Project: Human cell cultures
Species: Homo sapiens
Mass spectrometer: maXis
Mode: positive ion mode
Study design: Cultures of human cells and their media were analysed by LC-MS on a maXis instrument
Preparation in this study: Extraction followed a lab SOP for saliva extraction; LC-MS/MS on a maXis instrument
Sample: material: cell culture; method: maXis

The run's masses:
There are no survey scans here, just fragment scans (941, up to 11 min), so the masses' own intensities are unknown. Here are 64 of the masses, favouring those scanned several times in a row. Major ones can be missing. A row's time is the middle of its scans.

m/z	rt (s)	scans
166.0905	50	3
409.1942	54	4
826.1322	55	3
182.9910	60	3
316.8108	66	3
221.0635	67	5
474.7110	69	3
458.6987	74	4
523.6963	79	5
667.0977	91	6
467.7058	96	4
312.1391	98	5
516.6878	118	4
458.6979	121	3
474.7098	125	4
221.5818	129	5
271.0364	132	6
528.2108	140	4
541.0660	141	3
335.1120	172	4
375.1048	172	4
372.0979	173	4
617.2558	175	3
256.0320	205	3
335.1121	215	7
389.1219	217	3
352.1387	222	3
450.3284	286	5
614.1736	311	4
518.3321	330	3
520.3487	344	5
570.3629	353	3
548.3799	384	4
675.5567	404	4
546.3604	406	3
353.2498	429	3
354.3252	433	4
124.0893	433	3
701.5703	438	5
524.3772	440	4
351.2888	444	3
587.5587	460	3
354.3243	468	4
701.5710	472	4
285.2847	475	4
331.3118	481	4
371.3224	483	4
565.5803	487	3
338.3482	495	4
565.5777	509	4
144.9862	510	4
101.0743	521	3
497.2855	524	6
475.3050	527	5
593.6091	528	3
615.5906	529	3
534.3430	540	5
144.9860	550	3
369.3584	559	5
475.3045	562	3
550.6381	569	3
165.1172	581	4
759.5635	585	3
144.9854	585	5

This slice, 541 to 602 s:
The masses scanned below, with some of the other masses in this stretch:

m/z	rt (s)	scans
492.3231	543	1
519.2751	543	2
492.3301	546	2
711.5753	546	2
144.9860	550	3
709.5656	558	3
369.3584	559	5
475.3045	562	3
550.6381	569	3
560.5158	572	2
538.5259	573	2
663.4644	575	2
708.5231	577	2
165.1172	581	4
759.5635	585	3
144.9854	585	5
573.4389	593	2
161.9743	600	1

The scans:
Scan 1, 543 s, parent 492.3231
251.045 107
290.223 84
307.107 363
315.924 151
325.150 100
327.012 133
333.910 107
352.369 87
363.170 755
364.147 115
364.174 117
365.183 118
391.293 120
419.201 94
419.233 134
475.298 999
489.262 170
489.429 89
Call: Best ion formula, uncertain: C30H42N3O3+. Estimated probability 0.51.
Peak formulas, by exact mass: 475.298 C30H39N2O3+; 419.233 C26H31N2O3+; 363.170 C22H23N2O3+; 307.107 C18H15N2O3+; 290.223 C17H28N3O+

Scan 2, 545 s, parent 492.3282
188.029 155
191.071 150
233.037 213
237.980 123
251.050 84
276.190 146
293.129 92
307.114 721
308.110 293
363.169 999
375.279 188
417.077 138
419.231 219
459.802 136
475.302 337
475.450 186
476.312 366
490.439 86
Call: Best ion formula, uncertain: C28H47NO4P+. Another ion of the same compound would help confirm this.

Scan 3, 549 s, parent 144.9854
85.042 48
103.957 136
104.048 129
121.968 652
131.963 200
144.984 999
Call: Best ion formula, uncertain: C5H2N2NaS+. Some main peaks are unassigned, so the spectrum may be mixed.

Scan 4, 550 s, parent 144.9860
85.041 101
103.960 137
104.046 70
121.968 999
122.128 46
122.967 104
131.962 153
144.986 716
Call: Reads as inorganic or metal-containing ion. This scan alone may not settle the call. Estimated probability 0.68.

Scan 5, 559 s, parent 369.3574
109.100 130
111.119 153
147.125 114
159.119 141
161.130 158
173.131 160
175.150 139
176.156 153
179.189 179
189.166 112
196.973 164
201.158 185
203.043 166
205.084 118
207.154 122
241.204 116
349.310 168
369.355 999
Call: Best ion formula, uncertain: C27H45+. This scan alone may not settle the call.

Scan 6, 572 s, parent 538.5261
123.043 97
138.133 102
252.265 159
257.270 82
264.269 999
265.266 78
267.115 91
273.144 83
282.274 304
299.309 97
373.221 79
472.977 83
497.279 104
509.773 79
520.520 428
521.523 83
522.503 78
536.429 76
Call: Probably Cer 34:1;O2, C34H67NO3, as [M+H]+.

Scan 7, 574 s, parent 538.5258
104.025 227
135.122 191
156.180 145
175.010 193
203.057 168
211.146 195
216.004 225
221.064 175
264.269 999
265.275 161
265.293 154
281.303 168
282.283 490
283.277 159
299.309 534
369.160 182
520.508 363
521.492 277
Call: [M+H]+ of Cer 18:1;O2/16:0, C34H67NO3 (rule-based lipid annotation).
Peak formulas, by exact mass: 521.492 C34H65O3+; 520.508 C34H66NO2+; 282.283 C18H36NO+; 265.293 C19H37+; 264.269 C18H34N+

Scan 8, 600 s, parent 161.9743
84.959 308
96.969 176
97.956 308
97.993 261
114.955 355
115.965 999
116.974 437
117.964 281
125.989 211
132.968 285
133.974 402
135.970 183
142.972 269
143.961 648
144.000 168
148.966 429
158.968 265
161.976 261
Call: Reads as inorganic or metal-containing ion. Estimated probability 0.80.

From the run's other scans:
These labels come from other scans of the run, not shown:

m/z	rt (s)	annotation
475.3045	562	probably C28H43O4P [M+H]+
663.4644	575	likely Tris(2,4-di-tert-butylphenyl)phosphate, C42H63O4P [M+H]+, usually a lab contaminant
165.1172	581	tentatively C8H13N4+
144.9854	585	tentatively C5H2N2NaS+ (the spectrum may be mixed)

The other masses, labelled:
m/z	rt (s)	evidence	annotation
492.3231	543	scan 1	tentatively C30H42N3O3+
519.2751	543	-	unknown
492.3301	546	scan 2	tentatively C28H47NO4P+
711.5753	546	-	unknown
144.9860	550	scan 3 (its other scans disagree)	tentatively C5H2N2NaS+ (the spectrum may be mixed)
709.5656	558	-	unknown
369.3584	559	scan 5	tentatively C27H45+
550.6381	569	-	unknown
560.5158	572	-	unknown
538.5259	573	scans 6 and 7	likely Cer 34:1;O2, C34H67NO3 [M+H]+
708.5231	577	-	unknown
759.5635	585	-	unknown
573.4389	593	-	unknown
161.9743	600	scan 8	probably an inorganic or metal-containing ion